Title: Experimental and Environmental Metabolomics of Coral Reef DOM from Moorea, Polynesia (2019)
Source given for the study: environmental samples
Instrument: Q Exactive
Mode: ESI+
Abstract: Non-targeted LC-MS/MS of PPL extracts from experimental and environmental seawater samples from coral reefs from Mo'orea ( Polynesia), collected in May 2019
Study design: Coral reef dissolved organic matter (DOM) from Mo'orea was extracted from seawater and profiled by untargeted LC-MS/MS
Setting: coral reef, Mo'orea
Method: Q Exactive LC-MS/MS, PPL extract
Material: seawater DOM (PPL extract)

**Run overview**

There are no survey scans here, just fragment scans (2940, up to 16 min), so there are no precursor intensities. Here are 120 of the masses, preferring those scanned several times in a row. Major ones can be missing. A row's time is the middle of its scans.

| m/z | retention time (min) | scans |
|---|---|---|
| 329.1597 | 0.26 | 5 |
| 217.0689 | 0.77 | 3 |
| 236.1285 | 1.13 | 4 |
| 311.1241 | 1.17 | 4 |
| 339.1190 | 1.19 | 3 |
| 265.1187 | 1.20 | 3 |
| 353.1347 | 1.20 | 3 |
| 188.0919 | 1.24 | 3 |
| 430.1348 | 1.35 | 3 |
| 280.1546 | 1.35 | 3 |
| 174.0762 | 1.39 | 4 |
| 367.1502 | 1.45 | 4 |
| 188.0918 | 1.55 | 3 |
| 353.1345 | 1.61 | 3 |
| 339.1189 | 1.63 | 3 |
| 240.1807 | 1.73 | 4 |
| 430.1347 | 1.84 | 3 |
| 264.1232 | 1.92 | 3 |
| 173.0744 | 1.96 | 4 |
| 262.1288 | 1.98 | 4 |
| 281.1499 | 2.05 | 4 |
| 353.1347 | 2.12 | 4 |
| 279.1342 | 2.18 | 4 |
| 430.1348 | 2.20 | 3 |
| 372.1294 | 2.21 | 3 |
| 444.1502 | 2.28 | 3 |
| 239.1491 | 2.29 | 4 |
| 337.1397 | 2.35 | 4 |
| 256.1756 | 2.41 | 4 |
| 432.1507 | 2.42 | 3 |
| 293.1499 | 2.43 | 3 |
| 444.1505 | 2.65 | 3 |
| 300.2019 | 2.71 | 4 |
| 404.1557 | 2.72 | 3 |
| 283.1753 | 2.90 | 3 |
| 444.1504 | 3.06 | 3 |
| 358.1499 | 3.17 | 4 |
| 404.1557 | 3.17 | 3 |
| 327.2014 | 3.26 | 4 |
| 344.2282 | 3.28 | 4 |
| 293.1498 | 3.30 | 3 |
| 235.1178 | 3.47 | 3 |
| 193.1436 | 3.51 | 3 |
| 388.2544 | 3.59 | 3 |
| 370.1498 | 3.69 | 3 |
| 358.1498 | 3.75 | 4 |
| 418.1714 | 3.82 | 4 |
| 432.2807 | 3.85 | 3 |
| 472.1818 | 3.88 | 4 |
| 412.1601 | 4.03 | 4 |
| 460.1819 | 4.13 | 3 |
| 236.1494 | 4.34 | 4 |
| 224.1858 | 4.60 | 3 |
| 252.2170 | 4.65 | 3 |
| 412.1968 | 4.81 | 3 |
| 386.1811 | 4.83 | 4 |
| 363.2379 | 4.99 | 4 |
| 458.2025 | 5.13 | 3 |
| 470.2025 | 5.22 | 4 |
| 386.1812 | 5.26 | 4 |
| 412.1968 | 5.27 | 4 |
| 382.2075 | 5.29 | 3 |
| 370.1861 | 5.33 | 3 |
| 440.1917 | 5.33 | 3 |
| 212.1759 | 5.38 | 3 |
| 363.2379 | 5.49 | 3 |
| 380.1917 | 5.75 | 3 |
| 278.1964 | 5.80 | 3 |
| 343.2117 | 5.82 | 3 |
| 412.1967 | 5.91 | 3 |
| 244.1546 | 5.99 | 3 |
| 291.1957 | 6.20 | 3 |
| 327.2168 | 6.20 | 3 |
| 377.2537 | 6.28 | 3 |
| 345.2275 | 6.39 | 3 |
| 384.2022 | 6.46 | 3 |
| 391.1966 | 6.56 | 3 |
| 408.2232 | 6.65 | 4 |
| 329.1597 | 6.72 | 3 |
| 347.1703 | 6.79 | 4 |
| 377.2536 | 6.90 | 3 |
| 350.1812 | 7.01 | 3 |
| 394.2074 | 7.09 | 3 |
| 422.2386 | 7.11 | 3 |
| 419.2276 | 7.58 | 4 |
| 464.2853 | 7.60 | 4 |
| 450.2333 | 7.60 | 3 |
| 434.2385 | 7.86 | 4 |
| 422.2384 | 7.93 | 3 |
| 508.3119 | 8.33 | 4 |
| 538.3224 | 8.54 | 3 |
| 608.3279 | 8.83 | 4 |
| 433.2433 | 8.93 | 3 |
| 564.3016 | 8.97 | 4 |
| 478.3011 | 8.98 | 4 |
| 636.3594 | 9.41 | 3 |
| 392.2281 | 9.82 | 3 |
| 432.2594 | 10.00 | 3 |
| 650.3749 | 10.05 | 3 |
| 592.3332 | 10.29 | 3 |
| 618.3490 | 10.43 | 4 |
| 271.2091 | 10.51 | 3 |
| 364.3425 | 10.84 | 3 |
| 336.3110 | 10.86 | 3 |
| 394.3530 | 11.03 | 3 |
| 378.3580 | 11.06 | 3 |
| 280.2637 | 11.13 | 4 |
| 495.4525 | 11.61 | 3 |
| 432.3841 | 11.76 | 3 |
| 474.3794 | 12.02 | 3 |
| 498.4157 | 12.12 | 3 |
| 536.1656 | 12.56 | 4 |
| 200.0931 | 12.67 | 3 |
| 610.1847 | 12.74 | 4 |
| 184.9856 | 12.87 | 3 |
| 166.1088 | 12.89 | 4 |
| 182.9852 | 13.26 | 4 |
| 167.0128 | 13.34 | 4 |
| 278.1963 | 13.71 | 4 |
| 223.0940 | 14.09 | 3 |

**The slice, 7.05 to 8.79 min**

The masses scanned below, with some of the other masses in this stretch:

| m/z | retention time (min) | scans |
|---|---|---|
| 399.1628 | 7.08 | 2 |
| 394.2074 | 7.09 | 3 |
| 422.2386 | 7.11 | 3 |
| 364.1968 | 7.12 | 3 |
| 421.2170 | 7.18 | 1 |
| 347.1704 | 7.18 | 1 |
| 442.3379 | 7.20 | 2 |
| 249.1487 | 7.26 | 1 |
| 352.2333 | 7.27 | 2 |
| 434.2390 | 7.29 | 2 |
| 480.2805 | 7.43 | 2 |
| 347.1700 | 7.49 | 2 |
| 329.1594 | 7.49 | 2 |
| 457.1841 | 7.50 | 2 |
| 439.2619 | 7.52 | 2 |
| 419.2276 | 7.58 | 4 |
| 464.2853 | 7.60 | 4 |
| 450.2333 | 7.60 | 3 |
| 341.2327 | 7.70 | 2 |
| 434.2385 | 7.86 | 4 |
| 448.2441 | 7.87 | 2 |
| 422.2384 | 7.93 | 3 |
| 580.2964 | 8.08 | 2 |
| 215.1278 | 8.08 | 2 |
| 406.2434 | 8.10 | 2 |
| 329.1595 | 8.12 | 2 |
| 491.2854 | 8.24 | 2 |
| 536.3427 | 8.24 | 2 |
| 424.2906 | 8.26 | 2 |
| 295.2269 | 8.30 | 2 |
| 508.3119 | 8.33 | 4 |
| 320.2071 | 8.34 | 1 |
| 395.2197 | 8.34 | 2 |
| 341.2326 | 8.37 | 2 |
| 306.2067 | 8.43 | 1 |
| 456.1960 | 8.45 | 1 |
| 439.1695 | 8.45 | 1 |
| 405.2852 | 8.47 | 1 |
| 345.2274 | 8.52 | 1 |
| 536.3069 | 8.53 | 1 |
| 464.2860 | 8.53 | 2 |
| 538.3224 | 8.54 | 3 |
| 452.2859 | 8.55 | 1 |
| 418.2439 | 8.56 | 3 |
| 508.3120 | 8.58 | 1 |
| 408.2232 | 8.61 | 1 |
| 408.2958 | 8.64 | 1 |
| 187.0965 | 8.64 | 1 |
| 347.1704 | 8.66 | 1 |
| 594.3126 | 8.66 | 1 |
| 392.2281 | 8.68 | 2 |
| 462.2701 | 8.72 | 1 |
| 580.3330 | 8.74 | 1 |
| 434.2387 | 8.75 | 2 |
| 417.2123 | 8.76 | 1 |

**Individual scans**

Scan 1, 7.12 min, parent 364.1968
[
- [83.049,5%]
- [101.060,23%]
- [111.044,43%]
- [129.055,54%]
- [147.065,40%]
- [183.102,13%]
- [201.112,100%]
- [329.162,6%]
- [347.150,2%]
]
Tentatively 6-[4-(5-carboxypentanoyloxy)butoxy]-6-oxohexanoic acid, O=C(O)CCCCC(=O)OCCCCOC(=O)CCCCC(=O)O or a related isomer (C16H26O8, [M+NH4]+). Confidence 0.51. Class: Carboxylic acids and derivatives.
Structure candidates for C16H26O8 [M+NH4]+, most likely first:
- 6-[4-(5-carboxypentanoyloxy)butoxy]-6-oxohexanoic acid, O=C(O)CCCCC(=O)OCCCCOC(=O)CCCCC(=O)O: 0.41
- 6-[3-(5-carboxypentanoyloxy)butoxy]-6-oxohexanoic acid, CC(CCOC(=O)CCCCC(=O)O)OC(=O)CCCCC(=O)O: 0.15
- none of these: 0.44
Assigned peaks:
- 201.112 C10H17O4+
- 183.102 C10H15O3+
- 111.044 C6H7O2+
- 101.060 C5H9O2+
- 83.049 C5H7O+

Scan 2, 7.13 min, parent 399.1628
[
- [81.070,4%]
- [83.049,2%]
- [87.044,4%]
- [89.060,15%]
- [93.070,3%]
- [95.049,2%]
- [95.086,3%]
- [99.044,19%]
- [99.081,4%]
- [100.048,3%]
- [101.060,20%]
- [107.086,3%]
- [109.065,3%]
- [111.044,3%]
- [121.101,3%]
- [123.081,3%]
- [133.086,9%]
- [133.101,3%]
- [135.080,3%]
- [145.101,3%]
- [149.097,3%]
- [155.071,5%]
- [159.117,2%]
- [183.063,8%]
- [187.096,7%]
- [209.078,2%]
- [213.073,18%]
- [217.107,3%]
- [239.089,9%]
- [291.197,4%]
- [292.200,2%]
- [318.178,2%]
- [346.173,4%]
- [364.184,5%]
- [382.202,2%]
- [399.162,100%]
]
Ion C17H28NaO9+, likely [M+Na]+ of C17H28O9; structure open. Confidence 0.89. Class: Carboxylic acids and derivatives. Another ion of the same compound would help confirm this.
Assigned peaks:
- 399.162 C17H28NaO9+ precursor
- 239.089 C10H16NaO5+
- 217.107 C10H17O5+
- 213.073 C8H14NaO5+
- 209.078 C9H14NaO4+
- 187.096 C9H15O4+
- 183.063 C7H12NaO4+
- 159.117 C12H15+
- 155.071 C8H11O3+
- 149.097 C10H13O+
- 145.101 C11H13+
- 135.080 C9H11O+
- 133.101 C10H13+
- 133.086 C6H13O3+
- 123.081 C8H11O+
- 121.101 C9H13+
- 111.044 C6H7O2+
- 109.065 C7H9O+
- 107.086 C8H11+
- 101.060 C5H9O2+
- 99.081 C6H11O+
- 99.044 C5H7O2+
- 95.086 C7H11+
- 95.049 C6H7O+
- 93.070 C7H9+
- 89.060 C4H9O2+
- 87.044 C4H7O2+
- 83.049 C5H7O+
- 81.070 C6H9+

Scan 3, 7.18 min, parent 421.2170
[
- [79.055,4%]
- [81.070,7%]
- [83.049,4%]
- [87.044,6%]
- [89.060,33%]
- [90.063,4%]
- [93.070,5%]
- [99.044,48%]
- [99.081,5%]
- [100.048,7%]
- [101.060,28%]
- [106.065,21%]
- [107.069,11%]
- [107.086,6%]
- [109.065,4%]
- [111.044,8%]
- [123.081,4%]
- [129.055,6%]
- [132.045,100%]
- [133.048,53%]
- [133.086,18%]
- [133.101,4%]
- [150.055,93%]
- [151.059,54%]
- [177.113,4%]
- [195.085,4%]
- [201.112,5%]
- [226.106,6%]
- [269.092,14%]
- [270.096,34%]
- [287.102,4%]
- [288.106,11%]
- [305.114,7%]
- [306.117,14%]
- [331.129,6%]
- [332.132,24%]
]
Fragments with one fitting formula: 133.086 C6H13O3+, 111.044 C6H7O2+, 107.086 C8H11+, 106.065 C7H8N+, 101.060 C5H9O2+, 99.081 C6H11O+, 99.044 C5H7O2+, 89.060 C4H9O2+, 87.044 C4H7O2+, 81.070 C6H9+. Commonly read as 133.086 (polyethylene glycol unit), 89.060 (polyethylene glycol unit), though other structures fit. Formula: undetermined. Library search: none.

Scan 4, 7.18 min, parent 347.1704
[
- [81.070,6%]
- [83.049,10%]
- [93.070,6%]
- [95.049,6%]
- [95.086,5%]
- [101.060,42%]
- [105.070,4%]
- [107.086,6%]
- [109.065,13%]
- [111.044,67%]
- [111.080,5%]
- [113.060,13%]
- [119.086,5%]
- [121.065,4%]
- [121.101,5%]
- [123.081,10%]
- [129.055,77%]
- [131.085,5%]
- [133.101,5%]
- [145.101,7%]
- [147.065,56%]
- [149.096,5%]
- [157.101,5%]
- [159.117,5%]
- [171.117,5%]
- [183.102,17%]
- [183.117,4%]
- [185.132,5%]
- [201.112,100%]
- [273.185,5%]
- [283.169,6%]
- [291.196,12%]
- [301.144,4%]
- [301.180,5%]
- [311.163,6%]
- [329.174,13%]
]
Ion C16H27O8+, likely [M+H]+ of C16H26O8; structure open. Confidence 0.87.
Structure candidates for C16H26O8 [M+H]+, most likely first:
- 6-[4-(5-carboxypentanoyloxy)butoxy]-6-oxohexanoic acid, O=C(O)CCCCC(=O)OCCCCOC(=O)CCCCC(=O)O: 0.40
- 6-[3-(5-carboxypentanoyloxy)butoxy]-6-oxohexanoic acid, CC(CCOC(=O)CCCCC(=O)O)OC(=O)CCCCC(=O)O: 0.15
- CC(COC(=O)CCCCC(=O)O)COC(=O)CCCCC(=O)O: 0.05
- none of these: 0.40
Assigned peaks:
- 201.112 C10H17O4+
- 185.132 C14H17+
- 183.117 C14H15+
- 183.102 C10H15O3+
- 171.117 C13H15+
- 159.117 C12H15+
- 157.101 C12H13+
- 149.096 C10H13O+
- 145.101 C11H13+
- 133.101 C10H13+
- 131.085 C10H11+
- 123.081 C8H11O+
- 121.101 C9H13+
- 121.065 C8H9O+
- 119.086 C9H11+
- 113.060 C6H9O2+
- 111.080 C7H11O+
- 111.044 C6H7O2+
- 109.065 C7H9O+
- 107.086 C8H11+
- 105.070 C8H9+
- 101.060 C5H9O2+
- 95.086 C7H11+
- 95.049 C6H7O+
- 93.070 C7H9+
- 83.049 C5H7O+
- 81.070 C6H9+

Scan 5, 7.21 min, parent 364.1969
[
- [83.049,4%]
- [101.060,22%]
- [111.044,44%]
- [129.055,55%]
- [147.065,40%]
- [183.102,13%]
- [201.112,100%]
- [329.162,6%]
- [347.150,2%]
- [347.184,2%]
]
Tentatively 6-[4-(5-carboxypentanoyloxy)butoxy]-6-oxohexanoic acid, O=C(O)CCCCC(=O)OCCCCOC(=O)CCCCC(=O)O or a related isomer (C16H26O8, [M+NH4]+). Confidence 0.51. Class: Carboxylic acids and derivatives.
Structure candidates for C16H26O8 [M+NH4]+, most likely first:
- 6-[4-(5-carboxypentanoyloxy)butoxy]-6-oxohexanoic acid, O=C(O)CCCCC(=O)OCCCCOC(=O)CCCCC(=O)O: 0.41
- 6-[3-(5-carboxypentanoyloxy)butoxy]-6-oxohexanoic acid, CC(CCOC(=O)CCCCC(=O)O)OC(=O)CCCCC(=O)O: 0.15
- none of these: 0.44
Assigned peaks:
- 201.112 C10H17O4+
- 183.102 C10H15O3+
- 111.044 C6H7O2+
- 101.060 C5H9O2+
- 83.049 C5H7O+

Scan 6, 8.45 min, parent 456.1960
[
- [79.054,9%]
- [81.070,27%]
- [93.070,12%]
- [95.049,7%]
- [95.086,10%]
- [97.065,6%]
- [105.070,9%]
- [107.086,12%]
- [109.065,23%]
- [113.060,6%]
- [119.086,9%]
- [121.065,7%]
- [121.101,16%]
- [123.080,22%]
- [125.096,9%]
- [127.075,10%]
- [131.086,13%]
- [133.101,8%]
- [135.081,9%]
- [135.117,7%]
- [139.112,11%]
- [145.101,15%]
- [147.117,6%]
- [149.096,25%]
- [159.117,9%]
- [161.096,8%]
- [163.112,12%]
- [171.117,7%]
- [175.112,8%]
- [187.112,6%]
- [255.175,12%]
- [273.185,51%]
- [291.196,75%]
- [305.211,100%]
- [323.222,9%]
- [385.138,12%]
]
Fragments with one fitting formula: 171.117 C13H15+, 163.112 C11H15O+, 159.117 C12H15+, 149.096 C10H13O+, 147.117 C11H15+, 145.101 C11H13+, 139.112 C9H15O+, 135.117 C10H15+, 135.081 C9H11O+, 133.101 C10H13+, 131.086 C10H11+, 127.075 C7H11O2+, 125.096 C8H13O+, 123.080 C8H11O+, 121.101 C9H13+, 121.065 C8H9O+, 119.086 C9H11+, 113.060 C6H9O2+, 109.065 C7H9O+, 107.086 C8H11+, 105.070 C8H9+, 97.065 C6H9O+, 95.086 C7H11+, 95.049 C6H7O+, 93.070 C7H9+, 81.070 C6H9+, 79.054 C6H7+. Tentative formulas, best first: C24H30N3O4S+, score 0.20. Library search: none.

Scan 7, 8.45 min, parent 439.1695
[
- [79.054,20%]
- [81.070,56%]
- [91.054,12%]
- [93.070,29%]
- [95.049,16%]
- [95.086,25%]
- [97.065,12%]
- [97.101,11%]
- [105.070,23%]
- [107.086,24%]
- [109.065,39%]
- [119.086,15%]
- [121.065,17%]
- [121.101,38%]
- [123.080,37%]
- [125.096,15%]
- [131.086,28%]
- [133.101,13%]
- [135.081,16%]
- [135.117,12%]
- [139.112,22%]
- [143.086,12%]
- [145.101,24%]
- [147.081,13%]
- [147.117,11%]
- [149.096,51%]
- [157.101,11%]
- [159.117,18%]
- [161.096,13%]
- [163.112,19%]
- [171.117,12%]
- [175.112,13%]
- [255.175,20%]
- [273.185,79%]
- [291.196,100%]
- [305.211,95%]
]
Fragments with one fitting formula: 171.117 C13H15+, 163.112 C11H15O+, 159.117 C12H15+, 157.101 C12H13+, 149.096 C10H13O+, 147.117 C11H15+, 145.101 C11H13+, 143.086 C11H11+, 139.112 C9H15O+, 135.117 C10H15+, 135.081 C9H11O+, 133.101 C10H13+, 131.086 C10H11+, 125.096 C8H13O+, 123.080 C8H11O+, 121.101 C9H13+, 121.065 C8H9O+, 119.086 C9H11+, 109.065 C7H9O+, 107.086 C8H11+, 105.070 C8H9+, 97.101 C7H13+, 97.065 C6H9O+, 95.086 C7H11+, 95.049 C6H7O+, 93.070 C7H9+, 91.054 C7H7+, 81.070 C6H9+, 79.054 C6H7+. Formula: undetermined. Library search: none.

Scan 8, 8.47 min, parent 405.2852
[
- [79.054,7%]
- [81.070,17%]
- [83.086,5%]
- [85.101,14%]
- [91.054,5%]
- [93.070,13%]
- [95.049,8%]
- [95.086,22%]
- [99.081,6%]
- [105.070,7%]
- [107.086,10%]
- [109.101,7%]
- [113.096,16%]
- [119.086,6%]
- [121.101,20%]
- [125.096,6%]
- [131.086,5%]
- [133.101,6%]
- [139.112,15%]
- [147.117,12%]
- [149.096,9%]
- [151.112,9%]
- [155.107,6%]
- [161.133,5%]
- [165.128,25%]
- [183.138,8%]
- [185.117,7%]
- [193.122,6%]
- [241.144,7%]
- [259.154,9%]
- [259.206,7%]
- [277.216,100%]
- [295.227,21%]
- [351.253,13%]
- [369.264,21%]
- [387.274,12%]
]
A weak lead: MG 18:1;O3, C21H40O7, [M+H]+. Confidence 0.54.
Assigned peaks:
- 387.274 C21H39O6+ loss of H2O
- 369.264 C21H37O5+ loss of 2 H2O
- 351.253 C21H35O4+ loss of 3 H2O
- 295.227 C18H31O3+
- 277.216 C18H29O2+
- 259.206 C18H27O+
- 259.154 C13H23O5+
- 193.122 C12H17O2+
- 185.117 C10H17O3+
- 183.138 C11H19O2+
- 165.128 C11H17O+
- 161.133 C12H17+
- 155.107 C9H15O2+
- 151.112 C10H15O+
- 149.096 C10H13O+
- 147.117 C11H15+
- 139.112 C9H15O+
- 133.101 C10H13+
- 131.086 C10H11+
- 125.096 C8H13O+
- 121.101 C9H13+
- 119.086 C9H11+
- 113.096 C7H13O+
- 109.101 C8H13+
- 107.086 C8H11+
- 105.070 C8H9+
- 99.081 C6H11O+
- 95.086 C7H11+
- 95.049 C6H7O+
- 93.070 C7H9+
- 91.054 C7H7+
- 85.101 C6H13+
- 83.086 C6H11+
- 81.070 C6H9+
- 79.054 C6H7+

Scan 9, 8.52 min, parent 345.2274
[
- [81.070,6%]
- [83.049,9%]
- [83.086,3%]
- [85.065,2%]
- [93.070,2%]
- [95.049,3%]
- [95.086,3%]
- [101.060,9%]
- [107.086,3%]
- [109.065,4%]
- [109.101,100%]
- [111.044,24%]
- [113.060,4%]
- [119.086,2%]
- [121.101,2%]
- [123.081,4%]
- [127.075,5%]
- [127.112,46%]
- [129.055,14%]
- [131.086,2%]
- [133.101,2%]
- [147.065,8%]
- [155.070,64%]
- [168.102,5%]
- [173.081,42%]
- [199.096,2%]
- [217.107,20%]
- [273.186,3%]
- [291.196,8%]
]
Ion formula probably C18H33O6+. Confidence 0.84.
Assigned peaks:
- 291.196 C18H27O3+ loss of 3 H2O
- 217.107 C10H17O5+
- 173.081 C8H13O4+
- 155.070 C8H11O3+
- 127.112 C8H15O+
- 127.075 C7H11O2+
- 111.044 C6H7O2+
- 109.101 C8H13+
- 101.060 C5H9O2+
- 83.049 C5H7O+
- 81.070 C6H9+

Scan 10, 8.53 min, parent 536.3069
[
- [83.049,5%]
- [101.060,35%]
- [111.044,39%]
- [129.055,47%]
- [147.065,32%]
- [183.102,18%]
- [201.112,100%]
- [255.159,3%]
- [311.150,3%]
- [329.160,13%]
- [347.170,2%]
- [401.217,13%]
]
Ion C25H46NO11+, likely [M+NH4]+ of C25H42O11; structure open. Confidence 0.90.
Assigned peaks:
- 401.217 C20H33O8+
- 329.160 C16H25O7+
- 201.112 C10H17O4+
- 183.102 C10H15O3+
- 111.044 C6H7O2+
- 101.060 C5H9O2+
- 83.049 C5H7O+

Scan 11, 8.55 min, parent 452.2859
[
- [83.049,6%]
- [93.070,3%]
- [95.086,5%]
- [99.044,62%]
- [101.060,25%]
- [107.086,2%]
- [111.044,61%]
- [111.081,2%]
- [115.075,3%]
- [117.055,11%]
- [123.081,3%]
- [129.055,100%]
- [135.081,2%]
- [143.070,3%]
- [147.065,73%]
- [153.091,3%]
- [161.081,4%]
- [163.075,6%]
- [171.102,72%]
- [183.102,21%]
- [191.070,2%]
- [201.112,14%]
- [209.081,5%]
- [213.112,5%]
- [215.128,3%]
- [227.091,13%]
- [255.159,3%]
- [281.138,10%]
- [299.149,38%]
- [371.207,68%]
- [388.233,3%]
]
Ion C21H42NO9+, likely [M+NH4]+ of C21H38O9; structure open. Confidence 0.72.
Assigned peaks:
- 371.207 C19H31O7+
- 227.091 C11H15O5+
- 213.112 C11H17O4+
- 209.081 C11H13O4+
- 201.112 C10H17O4+
- 183.102 C10H15O3+
- 171.102 C9H15O3+
- 163.075 C10H11O2+
- 161.081 C7H13O4+
- 117.055 C5H9O3+
- 111.044 C6H7O2+
- 101.060 C5H9O2+
- 99.044 C5H7O2+
- 95.086 C7H11+
- 83.049 C5H7O+

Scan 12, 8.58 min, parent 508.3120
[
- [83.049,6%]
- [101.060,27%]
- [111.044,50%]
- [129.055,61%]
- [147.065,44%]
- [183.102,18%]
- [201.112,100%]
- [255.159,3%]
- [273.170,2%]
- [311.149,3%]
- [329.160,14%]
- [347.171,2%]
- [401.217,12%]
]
[M+NH4]+ of C24H42O10, probably O=C(CCCCC(=O)OCCCCOC(=O)CCCCC(=O)OCCCCO)OCCCCO. Confidence 0.78. Class: Carboxylic acids and derivatives.
Structure candidates for C24H42O10 [M+NH4]+, most likely first:
- O=C(CCCCC(=O)OCCCCOC(=O)CCCCC(=O)OCCCCO)OCCCCO: 0.78
- none of these: 0.22
Assigned peaks:
- 201.112 C10H17O4+ (piece *C(=O)CCCCC(=O)OCCCCO)
- 183.102 C10H15O3+
- 111.044 C6H7O2+
- 101.060 C5H9O2+
- 83.049 C5H7O+

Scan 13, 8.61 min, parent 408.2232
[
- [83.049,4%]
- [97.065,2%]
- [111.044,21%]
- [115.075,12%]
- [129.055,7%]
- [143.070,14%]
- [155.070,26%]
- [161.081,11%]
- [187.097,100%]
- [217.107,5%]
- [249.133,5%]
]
Ion C18H34NO9+, likely [M+NH4]+ of C18H30O9; structure open. Confidence 0.99. Class: Carboxylic acids and derivatives.
Structure candidates for C18H30O9 [M+NH4]+, most likely first:
- COC(=O)CCCCC(=O)OCCOCCOC(=O)CCCCC(=O)OC (in silico): 0.16
- CCCC(C(=O)OC)C(=O)OCCOCCOC(=O)C(CCC)C(=O)OC: 0.05
- COC(=O)C(C(=O)OCCOCCOC(=O)C(C(=O)OC)C(C)C)C(C)C: 0.05
- none of these: 0.74
Assigned peaks:
- 249.133 C11H21O6+
- 217.107 C10H17O5+
- 187.097 C9H15O4+
- 161.081 C7H13O4+
- 155.070 C8H11O3+
- 143.070 C7H11O3+
- 115.075 C6H11O2+
- 111.044 C6H7O2+
- 83.049 C5H7O+

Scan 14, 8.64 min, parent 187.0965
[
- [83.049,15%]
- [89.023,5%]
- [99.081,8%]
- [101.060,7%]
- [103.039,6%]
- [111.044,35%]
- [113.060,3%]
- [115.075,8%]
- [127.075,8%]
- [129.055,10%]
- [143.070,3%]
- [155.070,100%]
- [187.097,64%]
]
The ion is C9H15O4+. Confidence 0.99.
Assigned peaks:
- 187.097 C9H15O4+ precursor
- 155.070 C8H11O3+ loss of CH4O
- 127.075 C7H11O2+ loss of C2H4O2
- 115.075 C6H11O2+ loss of C3H4O2
- 111.044 C6H7O2+ loss of C3H8O2
- 103.039 C4H7O3+ loss of C5H8O
- 101.060 C5H9O2+ loss of C4H6O2
- 99.081 C6H11O+ loss of C3H4O3
- 89.023 C3H5O3+ loss of C6H10O
- 83.049 C5H7O+

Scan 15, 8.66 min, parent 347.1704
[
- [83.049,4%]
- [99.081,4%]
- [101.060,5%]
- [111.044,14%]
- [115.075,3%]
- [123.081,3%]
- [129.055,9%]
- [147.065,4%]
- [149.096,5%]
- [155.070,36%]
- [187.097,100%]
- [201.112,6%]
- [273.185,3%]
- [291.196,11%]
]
Ion C16H27O8+, likely [M+H]+ of C16H26O8; structure open. Confidence 0.92.
Assigned peaks:
- 201.112 C10H17O4+
- 187.097 C9H15O4+
- 155.070 C8H11O3+
- 149.096 C10H13O+
- 111.044 C6H7O2+
- 101.060 C5H9O2+
- 83.049 C5H7O+

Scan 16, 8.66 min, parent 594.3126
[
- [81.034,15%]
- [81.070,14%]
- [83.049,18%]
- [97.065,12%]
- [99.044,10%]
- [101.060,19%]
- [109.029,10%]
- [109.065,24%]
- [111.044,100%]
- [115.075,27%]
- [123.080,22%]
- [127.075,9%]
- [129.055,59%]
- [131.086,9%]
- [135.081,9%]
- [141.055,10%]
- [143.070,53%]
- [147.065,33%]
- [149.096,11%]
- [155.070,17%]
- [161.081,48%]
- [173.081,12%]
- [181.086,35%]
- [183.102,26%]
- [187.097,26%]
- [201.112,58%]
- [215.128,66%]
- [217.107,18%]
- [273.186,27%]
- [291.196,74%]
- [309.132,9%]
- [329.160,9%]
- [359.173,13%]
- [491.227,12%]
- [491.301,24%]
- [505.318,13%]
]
Ion C27H48NO13+, likely [M+NH4]+ of C27H44O13; structure open. Confidence 0.84.
Assigned peaks:
- 491.227 C26H35O9+
- 329.160 C16H25O7+
- 291.196 C18H27O3+
- 273.186 C18H25O2+
- 217.107 C10H17O5+
- 215.128 C11H19O4+
- 201.112 C10H17O4+
- 187.097 C9H15O4+
- 183.102 C10H15O3+
- 181.086 C10H13O3+
- 173.081 C8H13O4+
- 161.081 C7H13O4+
- 155.070 C8H11O3+
- 149.096 C10H13O+
- 143.070 C7H11O3+
- 141.055 C7H9O3+
- 135.081 C9H11O+
- 131.086 C10H11+
- 127.075 C7H11O2+
- 123.080 C8H11O+
- 115.075 C6H11O2+
- 111.044 C6H7O2+
- 109.065 C7H9O+
- 109.029 C6H5O2+
- 101.060 C5H9O2+
- 99.044 C5H7O2+
- 97.065 C6H9O+
- 83.049 C5H7O+
- 81.070 C6H9+
- 81.034 C5H5O+

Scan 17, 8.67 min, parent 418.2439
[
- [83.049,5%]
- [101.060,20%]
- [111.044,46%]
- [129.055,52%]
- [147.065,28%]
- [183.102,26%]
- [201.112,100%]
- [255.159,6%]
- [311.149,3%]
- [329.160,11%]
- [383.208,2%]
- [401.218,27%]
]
[M+NH4]+ of C20H32O8. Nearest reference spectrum (AA-BD)2 cylic, O=C1CCCCC(=O)OCCCCOC(=O)CCCCC(=O)OCCCCO1; the fit is partial, so an isomer is as likely.
Assigned peaks:
- 401.218 C20H33O8+ loss of NH3
- 255.159 C14H23O4+
- 201.112 C10H17O4+
- 183.102 C10H15O3+
- 111.044 C6H7O2+
- 101.060 C5H9O2+
- 83.049 C5H7O+

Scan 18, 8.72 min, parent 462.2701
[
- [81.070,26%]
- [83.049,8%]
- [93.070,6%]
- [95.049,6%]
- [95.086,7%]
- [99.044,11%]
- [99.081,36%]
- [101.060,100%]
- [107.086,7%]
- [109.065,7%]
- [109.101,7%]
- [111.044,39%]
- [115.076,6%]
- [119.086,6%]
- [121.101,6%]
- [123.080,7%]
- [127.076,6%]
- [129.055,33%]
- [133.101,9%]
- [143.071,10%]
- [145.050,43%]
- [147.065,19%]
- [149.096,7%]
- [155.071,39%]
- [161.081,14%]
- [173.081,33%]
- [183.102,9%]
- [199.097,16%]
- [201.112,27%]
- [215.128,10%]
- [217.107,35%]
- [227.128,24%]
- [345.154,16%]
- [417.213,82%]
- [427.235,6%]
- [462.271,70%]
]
Ion C22H40NO9+, likely [M+NH4]+ of C22H36O9; structure open. Confidence 0.82.
Assigned peaks:
- 462.271 C22H40NO9+ precursor
- 417.213 C20H33O9+ loss of C2H7N
- 345.154 C16H25O8+
- 227.128 C12H19O4+
- 217.107 C10H17O5+
- 215.128 C11H19O4+
- 201.112 C10H17O4+
- 199.097 C10H15O4+
- 183.102 C10H15O3+
- 173.081 C8H13O4+
- 161.081 C7H13O4+
- 155.071 C8H11O3+
- 149.096 C10H13O+
- 145.050 C6H9O4+
- 143.071 C7H11O3+
- 133.101 C10H13+
- 127.076 C7H11O2+
- 123.080 C8H11O+
- 121.101 C9H13+
- 119.086 C9H11+
- 115.076 C6H11O2+
- 111.044 C6H7O2+
- 109.101 C8H13+
- 109.065 C7H9O+
- 107.086 C8H11+
- 101.060 C5H9O2+
- 99.081 C6H11O+
- 99.044 C5H7O2+
- 95.086 C7H11+
- 95.049 C6H7O+
- 93.070 C7H9+
- 83.049 C5H7O+
- 81.070 C6H9+

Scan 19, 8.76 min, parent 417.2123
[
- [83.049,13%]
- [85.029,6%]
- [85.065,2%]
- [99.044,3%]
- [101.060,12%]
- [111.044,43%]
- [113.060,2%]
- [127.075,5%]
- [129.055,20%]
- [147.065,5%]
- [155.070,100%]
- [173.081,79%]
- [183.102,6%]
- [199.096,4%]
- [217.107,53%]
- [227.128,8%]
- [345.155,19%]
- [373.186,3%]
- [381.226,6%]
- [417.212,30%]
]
Ion C20H33O9+, likely [M+H]+ of C20H32O9; structure open. Confidence 0.72.
Structure candidates for C20H32O9 [M+H]+, most likely first:
- O=C1CCCCC(=O)OCCOCCOC(=O)CCCCC(=O)OCCCCO1 (in silico): 0.12
- CC1CCOC(=O)CCCCC(=O)OCCOCCOC(=O)CCCCC(=O)O1 (in silico): 0.03
- none of these: 0.85
Assigned peaks:
- 417.212 C20H33O9+ precursor
- 345.155 C16H25O8+ loss of C4H8O
- 227.128 C12H19O4+
- 217.107 C10H17O5+
- 183.102 C10H15O3+
- 173.081 C8H13O4+
- 155.070 C8H11O3+
- 127.075 C7H11O2+
- 111.044 C6H7O2+
- 101.060 C5H9O2+
- 85.029 C4H5O2+
- 83.049 C5H7O+

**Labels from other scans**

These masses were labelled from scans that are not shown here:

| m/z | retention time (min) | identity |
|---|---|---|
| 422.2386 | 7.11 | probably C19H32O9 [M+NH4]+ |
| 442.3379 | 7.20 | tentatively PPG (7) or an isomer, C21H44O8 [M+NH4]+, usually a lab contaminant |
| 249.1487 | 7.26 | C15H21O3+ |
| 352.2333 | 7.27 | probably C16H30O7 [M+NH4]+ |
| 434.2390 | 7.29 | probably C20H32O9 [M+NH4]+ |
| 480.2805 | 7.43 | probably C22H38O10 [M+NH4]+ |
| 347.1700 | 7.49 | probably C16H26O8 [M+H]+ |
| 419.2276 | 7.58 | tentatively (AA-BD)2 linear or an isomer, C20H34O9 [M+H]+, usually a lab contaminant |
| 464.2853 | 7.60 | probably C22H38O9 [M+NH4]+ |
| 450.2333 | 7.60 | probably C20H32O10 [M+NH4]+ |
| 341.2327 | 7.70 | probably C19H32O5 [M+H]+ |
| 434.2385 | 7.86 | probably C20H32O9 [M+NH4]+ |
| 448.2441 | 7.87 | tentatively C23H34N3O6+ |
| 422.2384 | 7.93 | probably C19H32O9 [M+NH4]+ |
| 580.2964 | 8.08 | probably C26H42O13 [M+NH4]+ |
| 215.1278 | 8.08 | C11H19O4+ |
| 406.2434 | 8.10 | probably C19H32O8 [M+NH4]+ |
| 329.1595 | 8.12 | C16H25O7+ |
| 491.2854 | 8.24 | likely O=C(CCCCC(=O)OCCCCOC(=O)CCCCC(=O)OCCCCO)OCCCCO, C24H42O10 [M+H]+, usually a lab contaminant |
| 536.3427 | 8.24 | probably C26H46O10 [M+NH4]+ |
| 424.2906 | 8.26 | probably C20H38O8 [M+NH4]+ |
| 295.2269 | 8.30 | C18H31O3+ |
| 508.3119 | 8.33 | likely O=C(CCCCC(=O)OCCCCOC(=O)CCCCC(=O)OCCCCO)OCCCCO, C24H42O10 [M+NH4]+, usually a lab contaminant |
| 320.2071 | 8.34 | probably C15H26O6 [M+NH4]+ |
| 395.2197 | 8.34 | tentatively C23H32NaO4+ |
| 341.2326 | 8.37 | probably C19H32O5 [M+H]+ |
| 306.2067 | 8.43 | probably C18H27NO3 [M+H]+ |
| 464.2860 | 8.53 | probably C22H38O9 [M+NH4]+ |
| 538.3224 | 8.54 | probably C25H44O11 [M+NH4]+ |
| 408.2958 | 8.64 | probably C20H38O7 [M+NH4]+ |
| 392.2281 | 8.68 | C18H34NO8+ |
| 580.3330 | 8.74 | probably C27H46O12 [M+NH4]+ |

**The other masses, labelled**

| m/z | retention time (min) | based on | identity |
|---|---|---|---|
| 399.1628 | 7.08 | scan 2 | probably C17H28O9 [M+Na]+ |
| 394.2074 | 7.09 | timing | probably [M+NH4]+ of the molecule that gives 399.1628 (C17H28O9) |
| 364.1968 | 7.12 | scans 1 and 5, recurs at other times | tentatively 6-[4-(5-carboxypentanoyloxy)butoxy]-6-oxohexanoic acid or an isomer, C16H26O8 [M+NH4]+, usually a lab contaminant (perhaps background, or a peak's tail) |
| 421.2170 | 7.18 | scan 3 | unknown |
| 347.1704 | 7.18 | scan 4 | probably C16H26O8 [M+H]+ |
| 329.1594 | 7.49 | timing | probably [M+H-H2O]+ of the molecule that gives 347.1700 (C16H26O8) |
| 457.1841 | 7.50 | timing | probably [M+K]+ of the molecule that gives 419.2276 (tentatively (AA-BD)2 linear or an isomer), usually a lab contaminant |
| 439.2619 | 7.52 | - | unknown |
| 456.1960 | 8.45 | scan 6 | unknown |
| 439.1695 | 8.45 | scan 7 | unknown |
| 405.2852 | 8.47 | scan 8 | tentatively MG 18:1;O3, C21H40O7 [M+H]+ |
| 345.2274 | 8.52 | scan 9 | tentatively C18H33O6+ |
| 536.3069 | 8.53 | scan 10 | probably C25H42O11 [M+NH4]+ |
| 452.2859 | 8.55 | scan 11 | probably C21H38O9 [M+NH4]+ |
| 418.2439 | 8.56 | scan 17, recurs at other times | tentatively (AA-BD)2 cylic or an isomer, C20H32O8 [M+NH4]+, usually a lab contaminant (perhaps background, or a peak's tail) |
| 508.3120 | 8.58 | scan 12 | likely O=C(CCCCC(=O)OCCCCOC(=O)CCCCC(=O)OCCCCO)OCCCCO, C24H42O10 [M+NH4]+, usually a lab contaminant |
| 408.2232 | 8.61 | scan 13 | probably C18H30O9 [M+NH4]+ |
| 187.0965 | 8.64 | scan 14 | C9H15O4+ |
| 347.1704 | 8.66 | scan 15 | probably C16H26O8 [M+H]+ |
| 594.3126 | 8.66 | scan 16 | probably C27H44O13 [M+NH4]+ |
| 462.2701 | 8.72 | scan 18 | probably C22H36O9 [M+NH4]+ |
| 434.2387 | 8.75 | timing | probably [M+NH4]+ of the molecule that gives 417.2123 (C20H32O9) |
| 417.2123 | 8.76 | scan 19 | probably C20H32O9 [M+H]+ |

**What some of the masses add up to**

- At 7.08 min, 2 masses probably come from one molecule, C17H28O9: 399.1628 [M+Na]+ and 394.2074 [M+NH4]+.
- At 7.49 min, 2 masses probably come from one molecule, C16H26O8: 347.1700 [M+H]+ and 329.1594 [M+H-H2O]+.
- At 7.58 min, 2 masses probably come from one molecule, tentatively (AA-BD)2 linear or an isomer (C20H34O9), usually a lab contaminant: 419.2276 [M+H]+ and 457.1841 [M+K]+.
- At 8.76 min, 2 masses probably come from one molecule, C20H32O9: 417.2123 [M+H]+ and 434.2387 [M+NH4]+.